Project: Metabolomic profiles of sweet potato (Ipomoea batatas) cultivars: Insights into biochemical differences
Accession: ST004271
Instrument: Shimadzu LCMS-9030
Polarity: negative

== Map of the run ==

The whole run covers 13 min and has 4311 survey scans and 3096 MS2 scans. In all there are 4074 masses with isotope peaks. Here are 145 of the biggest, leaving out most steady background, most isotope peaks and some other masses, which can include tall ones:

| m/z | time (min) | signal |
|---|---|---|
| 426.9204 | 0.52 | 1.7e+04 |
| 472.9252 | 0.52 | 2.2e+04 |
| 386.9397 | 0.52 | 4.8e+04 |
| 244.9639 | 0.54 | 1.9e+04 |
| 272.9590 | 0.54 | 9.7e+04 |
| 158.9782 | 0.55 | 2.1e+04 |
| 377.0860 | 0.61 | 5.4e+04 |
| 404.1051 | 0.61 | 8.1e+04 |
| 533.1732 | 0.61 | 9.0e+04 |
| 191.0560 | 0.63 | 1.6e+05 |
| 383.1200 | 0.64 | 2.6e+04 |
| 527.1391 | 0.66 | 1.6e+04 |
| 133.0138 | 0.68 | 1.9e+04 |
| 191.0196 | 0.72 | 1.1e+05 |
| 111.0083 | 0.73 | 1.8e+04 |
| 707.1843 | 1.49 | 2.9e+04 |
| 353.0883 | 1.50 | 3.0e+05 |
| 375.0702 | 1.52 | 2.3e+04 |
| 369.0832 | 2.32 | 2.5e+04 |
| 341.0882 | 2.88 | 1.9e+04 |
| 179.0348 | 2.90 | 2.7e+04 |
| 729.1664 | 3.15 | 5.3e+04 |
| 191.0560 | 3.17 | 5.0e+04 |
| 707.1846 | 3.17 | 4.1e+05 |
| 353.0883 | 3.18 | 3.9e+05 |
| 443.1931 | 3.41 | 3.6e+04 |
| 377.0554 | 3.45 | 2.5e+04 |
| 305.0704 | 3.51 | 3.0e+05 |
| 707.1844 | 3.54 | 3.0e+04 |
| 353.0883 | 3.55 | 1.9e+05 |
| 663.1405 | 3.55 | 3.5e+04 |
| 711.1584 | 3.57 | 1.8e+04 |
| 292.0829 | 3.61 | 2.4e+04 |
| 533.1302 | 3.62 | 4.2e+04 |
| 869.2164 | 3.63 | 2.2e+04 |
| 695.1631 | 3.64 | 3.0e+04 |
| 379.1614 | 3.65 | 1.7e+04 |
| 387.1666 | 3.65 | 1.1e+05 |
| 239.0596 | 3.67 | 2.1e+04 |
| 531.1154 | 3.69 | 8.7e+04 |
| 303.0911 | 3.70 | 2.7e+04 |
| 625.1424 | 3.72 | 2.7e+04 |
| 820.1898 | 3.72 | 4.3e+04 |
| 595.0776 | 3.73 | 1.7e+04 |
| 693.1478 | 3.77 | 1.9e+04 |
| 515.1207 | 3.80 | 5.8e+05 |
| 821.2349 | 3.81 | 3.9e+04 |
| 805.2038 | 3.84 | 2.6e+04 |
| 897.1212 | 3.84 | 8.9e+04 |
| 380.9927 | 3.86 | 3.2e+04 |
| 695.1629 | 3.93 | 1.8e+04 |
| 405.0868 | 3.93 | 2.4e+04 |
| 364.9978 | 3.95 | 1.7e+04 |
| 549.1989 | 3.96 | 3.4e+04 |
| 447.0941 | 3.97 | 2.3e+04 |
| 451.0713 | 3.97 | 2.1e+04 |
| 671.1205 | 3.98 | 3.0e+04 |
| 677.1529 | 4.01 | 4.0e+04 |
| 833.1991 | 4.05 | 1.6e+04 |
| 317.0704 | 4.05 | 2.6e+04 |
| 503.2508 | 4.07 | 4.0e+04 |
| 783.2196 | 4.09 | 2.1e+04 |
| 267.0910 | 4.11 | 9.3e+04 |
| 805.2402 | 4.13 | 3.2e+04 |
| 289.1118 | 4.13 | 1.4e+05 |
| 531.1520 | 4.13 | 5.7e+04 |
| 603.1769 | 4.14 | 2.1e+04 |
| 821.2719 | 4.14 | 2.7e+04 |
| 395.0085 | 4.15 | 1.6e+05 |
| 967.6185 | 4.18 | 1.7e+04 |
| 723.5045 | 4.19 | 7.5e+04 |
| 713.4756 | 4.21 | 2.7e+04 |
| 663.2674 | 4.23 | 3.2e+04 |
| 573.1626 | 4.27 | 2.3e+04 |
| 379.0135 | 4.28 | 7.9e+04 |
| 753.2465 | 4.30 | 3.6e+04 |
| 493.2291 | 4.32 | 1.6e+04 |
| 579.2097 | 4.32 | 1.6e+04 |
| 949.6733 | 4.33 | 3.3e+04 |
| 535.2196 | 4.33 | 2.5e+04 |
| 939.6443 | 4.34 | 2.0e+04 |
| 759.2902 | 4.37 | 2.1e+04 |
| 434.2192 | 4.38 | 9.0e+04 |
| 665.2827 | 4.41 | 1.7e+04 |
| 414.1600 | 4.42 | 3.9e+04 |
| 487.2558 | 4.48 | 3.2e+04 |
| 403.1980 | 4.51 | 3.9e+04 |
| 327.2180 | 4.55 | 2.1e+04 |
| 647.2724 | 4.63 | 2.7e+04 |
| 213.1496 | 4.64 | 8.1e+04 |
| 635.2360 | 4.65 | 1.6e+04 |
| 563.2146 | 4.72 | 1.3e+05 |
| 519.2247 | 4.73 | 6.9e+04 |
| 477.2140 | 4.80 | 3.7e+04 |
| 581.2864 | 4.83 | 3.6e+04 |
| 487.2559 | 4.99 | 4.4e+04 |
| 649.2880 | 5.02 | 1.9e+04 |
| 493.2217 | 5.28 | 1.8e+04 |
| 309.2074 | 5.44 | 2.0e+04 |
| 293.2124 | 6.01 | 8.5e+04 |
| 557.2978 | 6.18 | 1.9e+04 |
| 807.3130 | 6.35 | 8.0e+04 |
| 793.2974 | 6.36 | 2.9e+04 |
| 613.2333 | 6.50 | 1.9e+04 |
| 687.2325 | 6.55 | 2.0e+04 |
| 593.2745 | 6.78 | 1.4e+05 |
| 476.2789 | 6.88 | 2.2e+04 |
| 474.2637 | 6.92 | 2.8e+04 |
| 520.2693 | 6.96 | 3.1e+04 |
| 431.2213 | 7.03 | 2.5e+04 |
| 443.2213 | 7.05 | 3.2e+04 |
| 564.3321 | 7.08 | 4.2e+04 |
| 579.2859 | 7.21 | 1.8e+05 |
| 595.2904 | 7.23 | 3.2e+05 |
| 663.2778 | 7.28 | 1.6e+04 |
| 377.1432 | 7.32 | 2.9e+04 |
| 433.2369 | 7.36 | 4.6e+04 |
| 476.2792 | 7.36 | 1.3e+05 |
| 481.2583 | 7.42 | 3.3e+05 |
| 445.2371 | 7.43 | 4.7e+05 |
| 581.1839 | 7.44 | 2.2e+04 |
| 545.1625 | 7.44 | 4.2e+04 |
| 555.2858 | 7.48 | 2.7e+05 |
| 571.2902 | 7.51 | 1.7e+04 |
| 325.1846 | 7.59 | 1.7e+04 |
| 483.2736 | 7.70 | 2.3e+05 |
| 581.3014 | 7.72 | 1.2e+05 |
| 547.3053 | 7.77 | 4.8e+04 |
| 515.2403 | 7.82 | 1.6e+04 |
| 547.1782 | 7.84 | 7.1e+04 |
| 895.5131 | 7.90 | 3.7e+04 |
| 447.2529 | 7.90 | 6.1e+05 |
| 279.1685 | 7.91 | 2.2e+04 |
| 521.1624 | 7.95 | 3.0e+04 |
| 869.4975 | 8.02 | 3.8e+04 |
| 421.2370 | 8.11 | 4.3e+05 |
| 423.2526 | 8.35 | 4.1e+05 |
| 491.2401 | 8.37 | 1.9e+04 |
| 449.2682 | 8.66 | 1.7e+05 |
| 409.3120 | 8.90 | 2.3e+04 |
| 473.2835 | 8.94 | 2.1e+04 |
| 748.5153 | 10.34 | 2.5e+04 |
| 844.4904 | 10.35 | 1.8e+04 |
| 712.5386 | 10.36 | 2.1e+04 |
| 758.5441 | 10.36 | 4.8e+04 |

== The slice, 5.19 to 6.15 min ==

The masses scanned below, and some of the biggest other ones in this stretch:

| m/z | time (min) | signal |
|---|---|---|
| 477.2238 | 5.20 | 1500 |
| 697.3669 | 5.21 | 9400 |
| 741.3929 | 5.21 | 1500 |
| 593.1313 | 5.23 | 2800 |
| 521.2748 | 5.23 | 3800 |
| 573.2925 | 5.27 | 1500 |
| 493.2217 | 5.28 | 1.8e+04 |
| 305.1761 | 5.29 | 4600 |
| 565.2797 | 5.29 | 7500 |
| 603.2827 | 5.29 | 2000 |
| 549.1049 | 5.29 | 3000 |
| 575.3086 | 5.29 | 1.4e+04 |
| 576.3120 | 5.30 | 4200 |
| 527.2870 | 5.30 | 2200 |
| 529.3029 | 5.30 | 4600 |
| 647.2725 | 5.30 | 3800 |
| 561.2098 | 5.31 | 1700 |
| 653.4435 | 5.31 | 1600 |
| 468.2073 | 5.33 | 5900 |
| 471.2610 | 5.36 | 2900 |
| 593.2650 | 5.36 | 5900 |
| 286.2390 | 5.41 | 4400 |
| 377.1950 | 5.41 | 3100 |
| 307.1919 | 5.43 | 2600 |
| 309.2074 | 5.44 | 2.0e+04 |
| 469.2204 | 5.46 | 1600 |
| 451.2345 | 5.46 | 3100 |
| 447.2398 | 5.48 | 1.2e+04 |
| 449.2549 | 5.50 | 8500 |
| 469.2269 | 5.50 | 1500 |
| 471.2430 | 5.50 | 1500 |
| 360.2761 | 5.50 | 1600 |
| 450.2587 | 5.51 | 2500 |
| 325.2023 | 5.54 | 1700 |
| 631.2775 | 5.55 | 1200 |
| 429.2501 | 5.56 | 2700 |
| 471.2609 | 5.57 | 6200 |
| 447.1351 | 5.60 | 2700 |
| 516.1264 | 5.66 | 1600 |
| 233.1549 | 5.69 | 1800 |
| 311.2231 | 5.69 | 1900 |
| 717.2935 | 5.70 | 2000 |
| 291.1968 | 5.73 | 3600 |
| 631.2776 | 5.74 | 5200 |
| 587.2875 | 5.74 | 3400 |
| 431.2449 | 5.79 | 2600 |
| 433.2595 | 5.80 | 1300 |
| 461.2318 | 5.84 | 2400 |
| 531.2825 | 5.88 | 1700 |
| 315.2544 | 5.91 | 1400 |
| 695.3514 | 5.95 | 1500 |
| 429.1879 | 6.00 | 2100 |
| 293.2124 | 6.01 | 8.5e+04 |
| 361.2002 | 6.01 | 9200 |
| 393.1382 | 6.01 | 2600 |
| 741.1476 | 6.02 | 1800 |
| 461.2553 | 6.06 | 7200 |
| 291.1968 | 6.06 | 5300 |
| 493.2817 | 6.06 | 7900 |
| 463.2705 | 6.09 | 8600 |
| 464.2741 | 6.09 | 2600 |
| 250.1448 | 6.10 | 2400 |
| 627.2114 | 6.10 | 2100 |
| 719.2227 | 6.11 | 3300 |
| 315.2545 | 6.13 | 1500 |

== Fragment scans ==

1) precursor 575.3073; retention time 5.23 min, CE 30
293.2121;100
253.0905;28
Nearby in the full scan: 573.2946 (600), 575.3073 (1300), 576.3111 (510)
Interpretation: A weak lead: MGMG 18:3;O, C27H46O10, [M+HCOO]-. Confidence 0.71.
Peak formulas, by exact mass: 293.2121 C18H29O3-

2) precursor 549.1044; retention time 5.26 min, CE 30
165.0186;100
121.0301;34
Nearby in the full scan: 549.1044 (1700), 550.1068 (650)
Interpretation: Likely formula C28H22O12 ([M-H]-, ion C28H21O12-). Confidence 0.91.
Possible structures for C28H22O12 [M-H]- (probability): O=C(O)c1ccc(C(=O)OCCOC(=O)c2ccc(C(=O)OCCOC(=O)c3ccc(C(=O)O)cc3)cc2)cc1 (0.38); something else (0.62)
Peak formulas, by exact mass: 121.0301 C7H5O2-; 165.0186 C8H5O4-

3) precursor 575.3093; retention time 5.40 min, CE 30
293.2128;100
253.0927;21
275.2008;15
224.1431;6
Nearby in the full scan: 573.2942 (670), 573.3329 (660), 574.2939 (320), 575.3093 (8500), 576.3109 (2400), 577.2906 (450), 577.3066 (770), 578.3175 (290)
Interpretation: Ion formula C28H47O12-; adduct and structure open. Confidence 0.99. Class: Fatty Acyls.
Peak formulas, by exact mass: 253.0927 C9H17O8-; 275.2008 C18H27O2-; 293.2128 C18H29O3-

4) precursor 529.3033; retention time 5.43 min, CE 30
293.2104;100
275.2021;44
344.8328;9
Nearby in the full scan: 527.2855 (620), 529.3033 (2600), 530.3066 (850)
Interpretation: Comes out with scan 1, and together they fit one molecule, C27H46O10, as [M+HCOO]- there and [M-H]- here. The ion is then C27H45O10-.

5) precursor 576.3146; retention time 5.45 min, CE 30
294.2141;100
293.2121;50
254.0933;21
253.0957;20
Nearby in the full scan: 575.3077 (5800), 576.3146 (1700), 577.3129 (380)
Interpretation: Ion formula C28H47O12-; adduct and structure open. What was isolated is the M+1 isotope of that ion.

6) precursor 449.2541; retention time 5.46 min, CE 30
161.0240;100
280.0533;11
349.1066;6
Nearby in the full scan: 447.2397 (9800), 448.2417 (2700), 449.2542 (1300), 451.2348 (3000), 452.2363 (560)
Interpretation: Likely formula C25H38O7 ([M-H]-, ion C25H37O7-). A better scan would help confirm this. Confidence 0.75.
Peak formulas, by exact mass: 161.0240 C9H5O3-

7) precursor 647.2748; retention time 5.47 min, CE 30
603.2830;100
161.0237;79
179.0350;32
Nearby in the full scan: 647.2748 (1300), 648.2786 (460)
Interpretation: Likely formula C33H44O13 ([M-H]-, ion C33H43O13-). Confidence 0.97.
Peak formulas, by exact mass: 161.0237 C9H5O3-; 179.0350 C9H7O4-; 603.2830 C32H43O11- (CO2 lost)

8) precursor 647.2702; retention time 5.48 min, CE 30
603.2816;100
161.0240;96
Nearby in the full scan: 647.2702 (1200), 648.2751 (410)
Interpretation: Likely formula C33H44O13 ([M-H]-, ion C33H43O13-). Confidence 0.97.
Peak formulas, by exact mass: 161.0240 C9H5O3-; 603.2816 C32H43O11- (CO2 lost)

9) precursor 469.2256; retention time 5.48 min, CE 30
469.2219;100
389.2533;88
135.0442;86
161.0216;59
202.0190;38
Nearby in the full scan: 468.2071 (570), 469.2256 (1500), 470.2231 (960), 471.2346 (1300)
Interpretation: Ion formula probably C27H33O7-. A better scan would help confirm this.

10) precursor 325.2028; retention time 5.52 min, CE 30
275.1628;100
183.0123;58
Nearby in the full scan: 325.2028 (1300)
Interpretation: Ion formula C18H29O5-; adduct and structure open. A better scan would help confirm this.

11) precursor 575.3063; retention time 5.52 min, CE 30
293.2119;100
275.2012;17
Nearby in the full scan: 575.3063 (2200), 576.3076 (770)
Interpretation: Ion formula C28H47O12-; adduct and structure open. Confidence 0.99. Class: Fatty Acyls.
Peak formulas, by exact mass: 275.2012 C18H27O2-; 293.2119 C18H29O3-

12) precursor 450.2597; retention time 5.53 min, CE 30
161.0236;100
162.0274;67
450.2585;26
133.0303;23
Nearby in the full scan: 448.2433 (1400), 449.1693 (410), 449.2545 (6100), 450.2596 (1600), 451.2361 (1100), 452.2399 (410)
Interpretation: Likely formula C25H38O7 ([M-H]-, ion C25H37O7-). What was isolated is the M+1 isotope of that ion. Confidence 0.72.

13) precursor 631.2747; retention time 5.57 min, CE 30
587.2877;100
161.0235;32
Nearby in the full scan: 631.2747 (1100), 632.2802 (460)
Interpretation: Ion formula probably C33H43O12-. Confidence 0.67.
Peak formulas, by exact mass: 161.0235 C9H5O3-; 587.2877 C32H43O10- (CO2 lost)

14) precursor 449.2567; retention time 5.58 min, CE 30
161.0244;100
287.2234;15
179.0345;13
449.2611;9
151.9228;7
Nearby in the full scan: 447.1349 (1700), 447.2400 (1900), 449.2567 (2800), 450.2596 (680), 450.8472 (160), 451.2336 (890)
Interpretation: Likely formula C25H38O7 ([M-H]-, ion C25H37O7-). Confidence 0.80.
Possible structures for C25H38O7 [M-H]- (probability): O=C(O)CCCCCCCCC(CCCCCCO)OC(=O)C=Cc1ccc(O)c(O)c1 (in silico) (0.11); something else (0.89)
Peak formulas, by exact mass: 161.0244 C9H5O3-; 179.0345 C9H7O4-; 287.2234 C16H31O4-

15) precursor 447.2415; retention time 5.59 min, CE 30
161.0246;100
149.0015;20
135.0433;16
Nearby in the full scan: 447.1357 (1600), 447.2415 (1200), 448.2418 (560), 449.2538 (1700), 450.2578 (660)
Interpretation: Likely formula C25H36O7 ([M-H]-, ion C25H35O7-). A better scan would help confirm this. Confidence 0.91. The spectrum may be mixed.
Peak formulas, by exact mass: 161.0246 C9H5O3-

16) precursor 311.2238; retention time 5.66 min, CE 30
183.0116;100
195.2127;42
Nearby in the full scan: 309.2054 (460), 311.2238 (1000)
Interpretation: Ion formula C18H31O4-; adduct and structure open. A better scan would help confirm this. Some main peaks are unassigned, so the spectrum may be mixed.

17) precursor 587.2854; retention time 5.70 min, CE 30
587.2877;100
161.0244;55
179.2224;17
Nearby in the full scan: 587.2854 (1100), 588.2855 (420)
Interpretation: Ion formula probably C32H43O10-. A better scan would help confirm this. Confidence 0.88.
Peak formulas, by exact mass: 161.0244 C9H5O3-; 587.2877 C32H43O10- (precursor)

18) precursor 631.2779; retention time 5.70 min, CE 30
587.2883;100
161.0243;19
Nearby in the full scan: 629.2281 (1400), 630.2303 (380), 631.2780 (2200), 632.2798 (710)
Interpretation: Ion formula probably C33H43O12-. Confidence 0.67.
Peak formulas, by exact mass: 161.0243 C9H5O3-; 587.2883 C32H43O10- (CO2 lost)

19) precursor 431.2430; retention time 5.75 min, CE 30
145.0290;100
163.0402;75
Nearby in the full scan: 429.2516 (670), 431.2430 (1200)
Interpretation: Ion formula C25H35O6-; adduct and structure open. A better scan would help confirm this. Confidence 0.97.
Peak formulas, by exact mass: 145.0290 C9H5O2-; 163.0402 C9H7O3-

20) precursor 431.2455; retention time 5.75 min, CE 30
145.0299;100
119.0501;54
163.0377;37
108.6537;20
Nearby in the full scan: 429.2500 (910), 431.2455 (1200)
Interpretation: Ion formula probably C25H35O6-. Confidence 0.54.
Peak formulas, by exact mass: 119.0501 C8H7O-; 145.0299 C9H5O2-

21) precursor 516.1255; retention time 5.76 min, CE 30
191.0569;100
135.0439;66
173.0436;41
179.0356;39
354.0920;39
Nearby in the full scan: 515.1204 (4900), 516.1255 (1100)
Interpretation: Ion formula probably C25H23O12-. What was isolated is the M+1 isotope of that ion.

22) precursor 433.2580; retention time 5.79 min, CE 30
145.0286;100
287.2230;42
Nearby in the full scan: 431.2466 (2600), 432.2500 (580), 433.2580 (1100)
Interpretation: Ion formula C25H37O6-; adduct and structure open. A better scan would help confirm this. Confidence 0.91.
Peak formulas, by exact mass: 145.0286 C9H5O2-; 287.2230 C16H31O4-

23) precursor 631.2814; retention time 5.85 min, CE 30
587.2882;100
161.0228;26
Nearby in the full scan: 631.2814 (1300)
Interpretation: Ion formula probably C33H43O12-. Confidence 0.67.
Peak formulas, by exact mass: 587.2882 C32H43O10- (CO2 lost)

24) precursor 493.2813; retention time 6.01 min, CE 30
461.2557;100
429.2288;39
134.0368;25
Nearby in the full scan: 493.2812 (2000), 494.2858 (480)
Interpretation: Likely formula C27H42O8 ([M-H]-, ion C27H41O8-). Confidence 0.70.
Peak formulas, by exact mass: 134.0368 C8H6O2-•; 429.2288 C25H33O6-; 461.2557 C26H37O7- (CH4O lost)

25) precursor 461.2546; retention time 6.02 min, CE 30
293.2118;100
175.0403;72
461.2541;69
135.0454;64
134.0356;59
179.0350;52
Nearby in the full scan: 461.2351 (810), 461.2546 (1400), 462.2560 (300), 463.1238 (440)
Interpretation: Appears at about the same time as scan 24, which has this ion among its fragments, so it may be a piece formed before the scan. Going by this scan only: Ion formula probably C26H37O7-. Confidence 0.51.
Peak formulas, by exact mass: 135.0454 C8H7O2-; 175.0403 C10H7O3-; 179.0350 C9H7O4-; 293.2118 C18H29O3-; 461.2541 C26H37O7- (precursor)

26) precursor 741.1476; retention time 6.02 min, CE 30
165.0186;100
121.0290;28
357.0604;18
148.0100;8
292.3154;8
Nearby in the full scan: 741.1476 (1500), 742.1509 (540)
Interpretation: [M-H]- of C38H30O16; best candidate, uncertain: O=C(O)c1ccc(C(=O)OCCOC(=O)c2ccc(C(=O)OCCOC(=O)c3ccc(C(=O)OCCOC(=O)c4ccc(C(=O)O)cc4)cc3)cc2)cc1. A better scan would help confirm this. Confidence 0.51.
Possible structures for C38H30O16 [M-H]- (probability): O=C(O)c1ccc(C(=O)OCCOC(=O)c2ccc(C(=O)OCCOC(=O)c3ccc(C(=O)OCCOC(=O)c4ccc(C(=O)O)cc4)cc3)cc2)cc1 (0.51); something else (0.49)
Peak formulas, by exact mass: 121.0290 C7H5O2-; 165.0186 C8H5O4-; 357.0604 C18H13O8-

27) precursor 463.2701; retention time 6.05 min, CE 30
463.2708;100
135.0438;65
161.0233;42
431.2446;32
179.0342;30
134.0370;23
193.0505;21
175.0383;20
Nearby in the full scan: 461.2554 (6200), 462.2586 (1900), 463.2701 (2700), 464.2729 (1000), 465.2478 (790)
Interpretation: Ion formula probably C26H39O7-. A better scan would help confirm this. Confidence 0.80.
Peak formulas, by exact mass: 134.0370 C8H6O2-•; 161.0233 C9H5O3-; 179.0342 C9H7O4-; 193.0505 C10H9O4-; 431.2446 C25H35O6- (CH4O lost); 463.2708 C26H39O7- (precursor)

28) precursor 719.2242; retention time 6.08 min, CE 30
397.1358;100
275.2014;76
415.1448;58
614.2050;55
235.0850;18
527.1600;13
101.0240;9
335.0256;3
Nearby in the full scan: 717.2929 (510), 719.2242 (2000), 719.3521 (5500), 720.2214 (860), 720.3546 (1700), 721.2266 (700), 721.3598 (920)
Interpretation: Low-mass fragments fit 101.0240 C4H5O3-. Candidate ion formulas, none certain: C34H40ClN2O13-, score 0.10. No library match. The spectrum may be mixed.

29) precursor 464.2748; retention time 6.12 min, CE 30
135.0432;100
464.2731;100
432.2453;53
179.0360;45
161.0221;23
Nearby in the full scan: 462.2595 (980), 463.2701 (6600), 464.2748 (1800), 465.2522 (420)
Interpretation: Ion formula probably C26H39O7-. What was isolated is the M+1 isotope of that ion.

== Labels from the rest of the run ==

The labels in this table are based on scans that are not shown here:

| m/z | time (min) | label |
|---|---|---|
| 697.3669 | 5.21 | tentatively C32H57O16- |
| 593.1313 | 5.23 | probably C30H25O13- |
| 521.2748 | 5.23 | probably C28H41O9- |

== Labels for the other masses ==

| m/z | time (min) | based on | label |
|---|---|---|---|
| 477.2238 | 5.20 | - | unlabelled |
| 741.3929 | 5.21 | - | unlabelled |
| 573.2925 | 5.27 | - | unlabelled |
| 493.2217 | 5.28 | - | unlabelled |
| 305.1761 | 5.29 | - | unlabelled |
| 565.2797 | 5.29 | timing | probably [M+Cl]- of the molecule that gives 575.3086 (tentatively MGMG 18:3;O) |
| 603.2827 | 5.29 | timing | probably an in-source fragment of the molecule that gives 647.2725 (C33H44O13) |
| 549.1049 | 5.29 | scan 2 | probably C28H22O12 [M-H]- |
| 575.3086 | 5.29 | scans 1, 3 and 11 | tentatively MGMG 18:3;O, C27H46O10 [M+HCOO]- |
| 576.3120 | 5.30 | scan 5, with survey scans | probably an isotope peak of 575.3086 |
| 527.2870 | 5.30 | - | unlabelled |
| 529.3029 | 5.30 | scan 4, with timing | probably [M-H]- of the molecule that gives 575.3086 (tentatively MGMG 18:3;O) |
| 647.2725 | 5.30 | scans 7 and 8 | probably C33H44O13 [M-H]- |
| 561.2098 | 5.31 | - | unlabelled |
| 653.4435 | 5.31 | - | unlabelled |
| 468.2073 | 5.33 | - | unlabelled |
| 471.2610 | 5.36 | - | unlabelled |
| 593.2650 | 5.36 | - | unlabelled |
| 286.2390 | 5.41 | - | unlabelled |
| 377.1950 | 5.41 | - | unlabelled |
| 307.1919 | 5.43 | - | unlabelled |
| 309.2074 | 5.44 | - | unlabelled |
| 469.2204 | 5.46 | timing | probably [M+Na-2H]- of the molecule that gives 447.2398 (C25H36O7) |
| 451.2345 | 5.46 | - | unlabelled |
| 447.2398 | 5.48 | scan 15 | probably C25H36O7 [M-H]- (the spectrum may be mixed) |
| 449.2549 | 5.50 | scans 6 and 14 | probably C25H38O7 [M-H]- |
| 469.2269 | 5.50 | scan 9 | tentatively C27H33O7- |
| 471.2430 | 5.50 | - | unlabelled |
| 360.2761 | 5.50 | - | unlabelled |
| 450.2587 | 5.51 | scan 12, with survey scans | probably an isotope peak of 449.2549 |
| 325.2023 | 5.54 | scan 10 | probably C18H29O5- |
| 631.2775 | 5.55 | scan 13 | tentatively C33H43O12- |
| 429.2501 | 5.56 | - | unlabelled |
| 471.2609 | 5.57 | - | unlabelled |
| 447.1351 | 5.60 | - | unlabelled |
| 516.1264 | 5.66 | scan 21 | perhaps an isotope peak of C25H23O12- |
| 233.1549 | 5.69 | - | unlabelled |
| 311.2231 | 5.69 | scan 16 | probably C18H31O4- (the spectrum may be mixed) |
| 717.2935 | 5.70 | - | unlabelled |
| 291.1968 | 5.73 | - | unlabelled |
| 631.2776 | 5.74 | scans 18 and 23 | tentatively C33H43O12- |
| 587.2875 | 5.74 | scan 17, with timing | C32H43O10-, probably an in-source fragment of the molecule that gives 631.2776 (tentatively C33H43O12-) |
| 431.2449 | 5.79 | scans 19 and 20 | probably C25H35O6- |
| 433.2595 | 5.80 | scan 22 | probably C25H37O6- |
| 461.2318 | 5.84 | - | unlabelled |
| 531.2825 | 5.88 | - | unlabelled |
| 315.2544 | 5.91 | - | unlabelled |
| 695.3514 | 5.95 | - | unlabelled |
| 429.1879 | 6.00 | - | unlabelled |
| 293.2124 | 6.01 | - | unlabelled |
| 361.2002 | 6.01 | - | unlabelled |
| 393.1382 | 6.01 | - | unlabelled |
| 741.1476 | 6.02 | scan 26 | tentatively O=C(O)c1ccc(C(=O)OCCOC(=O)c2ccc(C(=O)OCCOC(=O)c3ccc(C(=O)OCCOC(=O)c4ccc(C(=O)O)cc4)cc3)cc2)cc1, C38H30O16 [M-H]-, usually a lab contaminant |
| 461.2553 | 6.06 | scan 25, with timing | C26H37O7-, probably an in-source fragment of the molecule that gives 493.2817 (C27H42O8) |
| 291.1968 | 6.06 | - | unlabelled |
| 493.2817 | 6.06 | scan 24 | probably C27H42O8 [M-H]- |
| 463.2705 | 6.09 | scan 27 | tentatively C26H39O7- |
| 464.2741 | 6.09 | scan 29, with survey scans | probably an isotope peak of 463.2705 |
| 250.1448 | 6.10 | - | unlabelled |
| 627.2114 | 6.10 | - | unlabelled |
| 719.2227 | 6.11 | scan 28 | unlabelled |
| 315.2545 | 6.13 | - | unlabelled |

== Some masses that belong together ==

- At 5.29 min, 3 masses probably come from one molecule, tentatively MGMG 18:3;O (C27H46O10): 575.3086 [M+HCOO]-, 529.3029 [M-H]- and 565.2797 [M+Cl]-.
- At 5.30 min, 2 masses probably come from one molecule, C33H44O13: 647.2725 [M-H]- and 603.2827 fragment.
- At 5.48 min, 2 masses probably come from one molecule, C25H36O7: 447.2398 [M-H]- and 469.2204 [M+Na-2H]-.
- At 6.06 min, 2 masses probably come from one molecule, C27H42O8: 493.2817 [M-H]- and 461.2553 fragment.